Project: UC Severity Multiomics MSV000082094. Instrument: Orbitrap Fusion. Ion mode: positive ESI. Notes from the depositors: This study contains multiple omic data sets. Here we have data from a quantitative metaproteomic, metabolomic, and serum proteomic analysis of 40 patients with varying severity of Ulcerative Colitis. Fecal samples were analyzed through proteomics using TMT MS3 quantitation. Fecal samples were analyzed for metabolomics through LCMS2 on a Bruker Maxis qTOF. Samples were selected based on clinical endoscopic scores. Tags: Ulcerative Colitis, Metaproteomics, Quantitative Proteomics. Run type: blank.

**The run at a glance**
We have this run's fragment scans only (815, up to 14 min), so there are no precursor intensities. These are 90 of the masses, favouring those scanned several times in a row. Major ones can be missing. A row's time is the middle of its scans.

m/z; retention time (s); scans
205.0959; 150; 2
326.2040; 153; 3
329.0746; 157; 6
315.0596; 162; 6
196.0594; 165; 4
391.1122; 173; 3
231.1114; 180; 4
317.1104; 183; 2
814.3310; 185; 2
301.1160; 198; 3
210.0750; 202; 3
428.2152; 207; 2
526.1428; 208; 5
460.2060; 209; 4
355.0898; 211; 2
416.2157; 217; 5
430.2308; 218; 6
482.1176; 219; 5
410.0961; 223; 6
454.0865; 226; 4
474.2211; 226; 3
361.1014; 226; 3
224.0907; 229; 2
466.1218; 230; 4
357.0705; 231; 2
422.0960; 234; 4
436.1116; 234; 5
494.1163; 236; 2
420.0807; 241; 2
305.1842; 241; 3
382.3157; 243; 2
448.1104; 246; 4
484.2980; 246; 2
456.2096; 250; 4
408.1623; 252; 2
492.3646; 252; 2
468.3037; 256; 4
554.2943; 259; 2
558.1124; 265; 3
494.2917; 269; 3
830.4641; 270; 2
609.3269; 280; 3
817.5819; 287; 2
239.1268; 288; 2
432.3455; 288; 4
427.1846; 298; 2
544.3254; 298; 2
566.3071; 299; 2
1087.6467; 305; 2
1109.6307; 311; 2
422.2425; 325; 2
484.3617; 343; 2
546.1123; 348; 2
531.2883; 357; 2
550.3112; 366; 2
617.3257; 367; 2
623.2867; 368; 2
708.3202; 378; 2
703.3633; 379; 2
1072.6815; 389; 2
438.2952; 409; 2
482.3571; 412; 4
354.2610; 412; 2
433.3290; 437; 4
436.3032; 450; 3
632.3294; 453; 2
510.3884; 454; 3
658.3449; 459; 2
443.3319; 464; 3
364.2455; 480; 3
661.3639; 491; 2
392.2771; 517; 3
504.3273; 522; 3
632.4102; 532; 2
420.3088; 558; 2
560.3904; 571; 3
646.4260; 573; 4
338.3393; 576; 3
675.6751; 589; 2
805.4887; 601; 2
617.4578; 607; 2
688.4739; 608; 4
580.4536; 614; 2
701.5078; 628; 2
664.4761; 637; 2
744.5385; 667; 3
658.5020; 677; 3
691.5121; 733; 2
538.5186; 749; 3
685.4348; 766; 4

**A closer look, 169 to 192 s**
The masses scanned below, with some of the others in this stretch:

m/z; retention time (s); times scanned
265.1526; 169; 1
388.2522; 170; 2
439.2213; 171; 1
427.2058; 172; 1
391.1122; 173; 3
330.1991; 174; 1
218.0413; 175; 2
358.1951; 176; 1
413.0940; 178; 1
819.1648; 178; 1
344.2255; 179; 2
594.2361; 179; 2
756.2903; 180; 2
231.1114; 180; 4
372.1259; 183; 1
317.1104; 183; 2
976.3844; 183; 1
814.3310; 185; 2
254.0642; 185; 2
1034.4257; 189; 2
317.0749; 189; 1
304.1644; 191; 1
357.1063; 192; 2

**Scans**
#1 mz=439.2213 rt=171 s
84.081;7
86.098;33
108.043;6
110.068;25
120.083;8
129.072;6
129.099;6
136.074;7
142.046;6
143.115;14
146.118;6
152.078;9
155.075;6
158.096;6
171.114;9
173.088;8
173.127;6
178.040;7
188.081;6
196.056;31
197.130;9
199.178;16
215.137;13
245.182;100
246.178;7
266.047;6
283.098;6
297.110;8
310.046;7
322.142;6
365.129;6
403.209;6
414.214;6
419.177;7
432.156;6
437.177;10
Small ions: 158.096 C11H12N+, 146.118 C7H16NO2+, 84.081 C5H10N+. Formula: undetermined. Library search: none.

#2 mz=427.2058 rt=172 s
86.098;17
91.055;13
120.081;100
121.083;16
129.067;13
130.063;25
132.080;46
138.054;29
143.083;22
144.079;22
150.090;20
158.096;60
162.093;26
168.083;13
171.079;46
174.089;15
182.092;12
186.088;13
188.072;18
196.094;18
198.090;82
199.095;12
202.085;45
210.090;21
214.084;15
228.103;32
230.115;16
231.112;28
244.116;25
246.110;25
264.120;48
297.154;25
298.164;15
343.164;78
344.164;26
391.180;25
Losses from the precursor: C5H7NO3 to 298.164. Small ions: 158.096 C11H12N+, 132.080 C9H10N+, 120.081 C8H10N+, 91.055 C7H7+. Formula candidates: C21H35N2O3S2+ 0.13. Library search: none.

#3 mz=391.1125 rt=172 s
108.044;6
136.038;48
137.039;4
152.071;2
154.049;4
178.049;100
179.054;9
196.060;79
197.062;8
Composition C18H19N2O8+; not identified further. (p = 1.00).
Fragment ions:
  108.044 C6H6NO+
  136.038 C7H6NO2+
  178.049 C9H8NO3+
  196.060 C9H10NO4+

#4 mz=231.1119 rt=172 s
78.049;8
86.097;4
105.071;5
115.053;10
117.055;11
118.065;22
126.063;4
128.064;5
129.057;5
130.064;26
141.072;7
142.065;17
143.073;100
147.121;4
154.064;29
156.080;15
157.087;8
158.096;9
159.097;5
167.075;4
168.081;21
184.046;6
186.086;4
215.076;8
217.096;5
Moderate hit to Tetrahydroharman-3-carboxylic acid, CC1NC(C(=O)O)Cc2c1[nH]c1ccccc21; C13H14N2O2 as [M+H]+. The formula is firmer than the structure.
Fragment ions:
  115.053 C9H7+
  118.065 C8H8N+
  130.064 C9H8N+
  142.065 C10H8N+ (loss of C3H7NO2)
  143.073 C10H9N+•
  154.064 C11H8N+ (loss of C2H7NO2)
  156.080 C11H10N+ (loss of C2H5NO2)
  158.096 C11H12N+ (loss of C2H3NO2)
  168.081 C12H10N+ (loss of CH5NO2)

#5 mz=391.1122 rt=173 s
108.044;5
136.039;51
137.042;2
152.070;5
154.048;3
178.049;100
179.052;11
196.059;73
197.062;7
Composition C18H19N2O8+; not identified further. (p = 1.00).
Fragment ions:
  108.044 C6H6NO+
  136.039 C7H6NO2+
  152.070 C8H10NO2+
  178.049 C9H8NO3+
  196.059 C9H10NO4+

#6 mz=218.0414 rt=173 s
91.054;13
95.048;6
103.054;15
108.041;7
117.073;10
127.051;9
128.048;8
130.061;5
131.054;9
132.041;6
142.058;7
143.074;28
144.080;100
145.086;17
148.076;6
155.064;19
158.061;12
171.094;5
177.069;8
Composition C9H9NNaO4+; not identified further. This ion alone may not settle the call. Much of the strong signal is not assigned to this ion.

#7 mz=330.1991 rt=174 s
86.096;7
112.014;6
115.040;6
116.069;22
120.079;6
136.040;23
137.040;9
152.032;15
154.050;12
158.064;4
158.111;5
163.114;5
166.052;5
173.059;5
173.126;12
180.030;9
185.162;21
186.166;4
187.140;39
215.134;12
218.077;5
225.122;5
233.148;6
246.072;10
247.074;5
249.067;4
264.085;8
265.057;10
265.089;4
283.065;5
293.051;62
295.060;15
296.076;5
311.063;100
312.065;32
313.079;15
Tentative composition C15H28N3O5+. This spectrum alone may not be enough to confirm it. Much of the strong signal is not assigned to this ion.

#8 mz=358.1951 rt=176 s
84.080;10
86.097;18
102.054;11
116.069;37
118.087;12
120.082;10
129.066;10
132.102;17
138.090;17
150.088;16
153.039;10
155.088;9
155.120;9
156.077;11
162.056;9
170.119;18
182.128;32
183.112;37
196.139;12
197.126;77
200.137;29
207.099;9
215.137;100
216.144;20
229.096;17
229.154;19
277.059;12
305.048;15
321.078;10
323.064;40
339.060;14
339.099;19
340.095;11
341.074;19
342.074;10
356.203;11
Tentative composition C16H28N3O6+. (p = 0.75).
Chance of each structure for C16H27N3O6 [M+H]+:
  Glu-Ile-Pro, CCC(C)C(NC(=O)C(N)CCC(=O)O)C(=O)N1CCCC1C(=O)O 0.10
  Ile-Glu-Pro, CCC(C)C(N)C(=O)NC(CCC(=O)O)C(=O)N1CCCC1C(=O)O 0.07
  Glu-Leu-Pro, CC(C)CC(NC(=O)C(N)CCC(=O)O)C(=O)N1CCCC1C(=O)O 0.05
  not listed 0.78
Fragment ions:
  84.080 C5H10N+
  86.097 C5H12N+
  102.054 C4H8NO2+
  129.066 C5H9N2O2+
  132.102 C6H14NO2+
  150.088 C4H12N3O3+
  153.039 C4H9O6+
  156.077 C6H10N3O2+
  182.128 C9H16N3O+
  183.112 C9H15N2O2+
  197.126 C10H17N2O2+
  215.137 C10H19N2O3+
  229.096 C13H13N2O2+
  229.154 C11H21N2O3+

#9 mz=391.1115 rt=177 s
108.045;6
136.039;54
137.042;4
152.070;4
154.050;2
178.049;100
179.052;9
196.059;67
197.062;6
Composition C18H19N2O8+; not identified further. (p = 1.00).
Fragment ions:
  108.045 C6H6NO+
  136.039 C7H6NO2+
  152.070 C8H10NO2+
  178.049 C9H8NO3+
  196.059 C9H10NO4+

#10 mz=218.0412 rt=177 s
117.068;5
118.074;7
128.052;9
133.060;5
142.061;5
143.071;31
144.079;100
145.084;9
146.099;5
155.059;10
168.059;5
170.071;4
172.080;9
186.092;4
Composition C9H9NNaO4+; not identified further. This ion alone may not settle the call. Much of the strong signal is not assigned to this ion.

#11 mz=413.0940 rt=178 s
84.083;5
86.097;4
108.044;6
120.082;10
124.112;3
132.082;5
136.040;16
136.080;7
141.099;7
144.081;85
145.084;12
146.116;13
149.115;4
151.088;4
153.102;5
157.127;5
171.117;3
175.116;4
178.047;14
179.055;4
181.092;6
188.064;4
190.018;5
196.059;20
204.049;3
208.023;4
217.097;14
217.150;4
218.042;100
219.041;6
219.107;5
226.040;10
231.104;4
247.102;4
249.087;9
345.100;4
[2M+Na]+ of C9H9NO4; best candidate, uncertain: N-Acetyl Mesalazine, CC(=O)Nc1ccc(O)c(C(=O)O)c1. This ion alone may not settle the call. (p = 0.70).
Fragment ions:
  108.044 C6H6NO+
  136.040 C7H6NO2+
  144.081 C10H10N+
  153.102 C8H13N2O+
  178.047 C7H9NNaO3+
  179.055 C6H11O6+
  218.042 C9H9NNaO4+
  219.041 C13H8NaO2+

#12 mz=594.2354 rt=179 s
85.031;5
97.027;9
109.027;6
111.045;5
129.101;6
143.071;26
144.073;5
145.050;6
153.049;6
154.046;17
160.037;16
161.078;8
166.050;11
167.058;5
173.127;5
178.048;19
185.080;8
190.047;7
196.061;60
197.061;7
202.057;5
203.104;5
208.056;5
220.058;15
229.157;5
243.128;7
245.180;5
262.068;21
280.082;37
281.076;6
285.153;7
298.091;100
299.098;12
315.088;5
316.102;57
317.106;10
Likely formula C25H39NO15 ([M+H]+, ion C25H40NO15+). (p = 0.80). Likely class: Benzene and substituted derivatives.
Fragment ions:
  97.027 C5H5O2+
  143.071 C7H11O3+
  166.050 C8H8NO3+
  185.080 C9H13O4+
  196.061 C9H10NO4+
  220.058 C11H10NO4+
  229.157 C16H21O+
  262.068 C13H12NO5+
  280.082 C13H14NO6+
  285.153 C11H25O8+
  298.091 C13H16NO7+
  316.102 C13H18NO8+

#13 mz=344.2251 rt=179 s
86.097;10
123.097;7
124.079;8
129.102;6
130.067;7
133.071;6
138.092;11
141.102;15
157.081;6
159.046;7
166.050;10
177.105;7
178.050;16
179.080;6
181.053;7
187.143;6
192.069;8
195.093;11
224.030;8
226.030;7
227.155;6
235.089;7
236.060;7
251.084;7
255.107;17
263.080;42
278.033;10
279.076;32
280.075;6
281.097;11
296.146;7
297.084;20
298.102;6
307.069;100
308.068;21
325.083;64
Tentative composition C14H34NO8+. This scan alone may not settle the call. Much of the strong signal is not assigned to this ion.

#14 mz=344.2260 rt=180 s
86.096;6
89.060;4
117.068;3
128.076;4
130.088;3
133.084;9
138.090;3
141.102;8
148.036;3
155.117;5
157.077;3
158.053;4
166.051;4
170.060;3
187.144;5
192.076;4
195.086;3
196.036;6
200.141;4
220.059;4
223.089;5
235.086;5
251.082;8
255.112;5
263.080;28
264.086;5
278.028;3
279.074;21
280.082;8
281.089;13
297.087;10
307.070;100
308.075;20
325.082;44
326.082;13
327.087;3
Tentative composition C14H34NO8+. This scan alone may not settle the call. Much of the strong signal is not assigned to this ion.

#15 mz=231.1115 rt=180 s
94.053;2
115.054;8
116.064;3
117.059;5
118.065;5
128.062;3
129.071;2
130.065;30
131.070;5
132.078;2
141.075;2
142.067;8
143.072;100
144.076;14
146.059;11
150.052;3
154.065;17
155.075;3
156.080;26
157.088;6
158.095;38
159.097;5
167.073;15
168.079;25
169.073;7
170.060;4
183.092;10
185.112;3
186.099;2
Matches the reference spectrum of Tetrahydroharman-3-carboxylic acid. Formula C13H14N2O2, ion [M+H]+, structure CC1NC(C(=O)O)Cc2c1[nH]c1ccccc21. Stereochemistry is not determined.
Fragment ions:
  115.054 C9H7+
  118.065 C8H8N+
  130.065 C9H8N+ indolylmethyl (quinolinium)
  143.072 C10H9N+•
  146.059 C9H8NO+ (loss of C4H7NO)
  154.065 C11H8N+ (loss of C2H7NO2)
  156.080 C11H10N+ (loss of C2H5NO2)
  158.095 C11H12N+ (loss of C2H3NO2)
  167.073 C12H9N+•
  168.079 C12H10N+ (loss of CH5NO2)

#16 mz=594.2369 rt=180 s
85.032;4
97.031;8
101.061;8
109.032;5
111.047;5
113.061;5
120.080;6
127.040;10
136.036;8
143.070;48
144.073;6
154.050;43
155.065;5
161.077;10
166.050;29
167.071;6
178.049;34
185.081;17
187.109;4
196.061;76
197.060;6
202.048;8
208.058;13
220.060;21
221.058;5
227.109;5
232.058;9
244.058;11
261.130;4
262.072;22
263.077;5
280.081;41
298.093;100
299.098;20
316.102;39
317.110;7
Composition C25H40NO15+; not identified further. (p = 0.92).
Fragment ions:
  120.080 C8H10N+
  127.040 C6H7O3+
  143.070 C7H11O3+
  154.050 C7H8NO3+
  166.050 C8H8NO3+
  178.049 C9H8NO3+
  185.081 C9H13O4+
  196.061 C9H10NO4+
  197.060 C13H9O2+
  202.048 C11H8NO3+
  208.058 C10H10NO4+
  220.060 C11H10NO4+
  221.058 C15H9O2+
  232.058 C12H10NO4+
  244.058 C13H10NO4+
  262.072 C13H12NO5+
  280.081 C13H14NO6+
  298.093 C13H16NO7+
  316.102 C13H18NO8+

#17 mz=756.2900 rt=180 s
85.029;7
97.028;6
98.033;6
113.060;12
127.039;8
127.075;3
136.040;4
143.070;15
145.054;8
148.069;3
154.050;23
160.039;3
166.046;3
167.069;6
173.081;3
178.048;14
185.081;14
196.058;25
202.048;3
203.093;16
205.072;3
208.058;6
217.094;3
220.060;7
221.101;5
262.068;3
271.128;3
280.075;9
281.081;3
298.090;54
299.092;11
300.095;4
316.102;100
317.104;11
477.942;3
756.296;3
Small ions: 154.050 C7H8NO3+, 85.029 C4H5O2+. Formula: undetermined. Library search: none.

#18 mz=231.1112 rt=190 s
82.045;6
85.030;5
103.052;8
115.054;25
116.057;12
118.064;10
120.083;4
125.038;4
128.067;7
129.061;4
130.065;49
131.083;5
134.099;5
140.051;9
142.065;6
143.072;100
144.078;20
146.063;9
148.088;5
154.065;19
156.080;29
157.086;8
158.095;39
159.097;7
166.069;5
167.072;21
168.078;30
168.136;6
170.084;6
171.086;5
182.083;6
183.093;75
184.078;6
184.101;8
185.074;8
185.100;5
Likely Tetrahydroharman-3-carboxylic acid, CC1NC(C(=O)O)Cc2c1[nH]c1ccccc21 (C13H14N2O2, [M+H]+). (p = 0.72).
Chance of each structure for C13H14N2O2 [M+H]+:
  Tetrahydroharman-3-carboxylic acid, CC1NC(C(=O)O)Cc2c1[nH]c1ccccc21 0.72
  CC1NCC(C(=O)O)c2c1[nH]c1ccccc21 0.07
  not listed 0.21
Fragment ions:
  115.054 C9H7+
  118.064 C8H8N+
  130.065 C9H8N+ indolylmethyl (quinolinium)
  142.065 C10H8N+ (loss of C3H7NO2)
  143.072 C10H9N+•
  154.065 C11H8N+ (loss of C2H7NO2)
  156.080 C11H10N+ (loss of C2H5NO2)
  158.095 C11H12N+ (loss of C2H3NO2)
  167.072 C12H9N+•

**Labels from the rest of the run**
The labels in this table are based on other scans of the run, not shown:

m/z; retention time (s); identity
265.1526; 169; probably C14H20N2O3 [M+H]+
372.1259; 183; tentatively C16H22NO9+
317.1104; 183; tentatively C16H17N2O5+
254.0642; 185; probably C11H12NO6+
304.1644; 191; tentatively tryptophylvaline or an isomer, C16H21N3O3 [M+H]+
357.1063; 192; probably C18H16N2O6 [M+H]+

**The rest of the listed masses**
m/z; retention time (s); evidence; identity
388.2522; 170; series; probably an ethoxylated polymer, one of a series 44.026 Da apart in neutral mass
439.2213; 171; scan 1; no label
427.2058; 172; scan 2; no label
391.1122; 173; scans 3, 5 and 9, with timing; probably [2M+H]+ of the molecule that gives 413.0940 (tentatively N-Acetyl Mesalazine)
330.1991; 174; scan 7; tentatively C15H28N3O5+ (the spectrum may be mixed)
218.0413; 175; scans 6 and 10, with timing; probably [M+Na]+ of the molecule that gives 413.0940 (tentatively N-Acetyl Mesalazine)
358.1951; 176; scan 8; tentatively C16H28N3O6+
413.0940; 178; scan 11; tentatively N-Acetyl Mesalazine, C9H9NO4 [2M+Na]+
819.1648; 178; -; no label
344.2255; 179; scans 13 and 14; tentatively C14H34NO8+ (the spectrum may be mixed), in a PEG-type series, so probably a contaminant
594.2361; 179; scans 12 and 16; probably C25H39NO15 [M+H]+
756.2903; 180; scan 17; no label
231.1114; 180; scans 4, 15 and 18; putatively Tetrahydroharman-3-carboxylic acid, C13H14N2O2 [M+H]+
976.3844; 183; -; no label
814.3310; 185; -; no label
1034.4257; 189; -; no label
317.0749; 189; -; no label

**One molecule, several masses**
- At 178 s, 3 masses probably come from one molecule, tentatively N-Acetyl Mesalazine (C9H9NO4): 413.0940 [2M+Na]+, 218.0413 [M+Na]+ and 391.1122 [2M+H]+.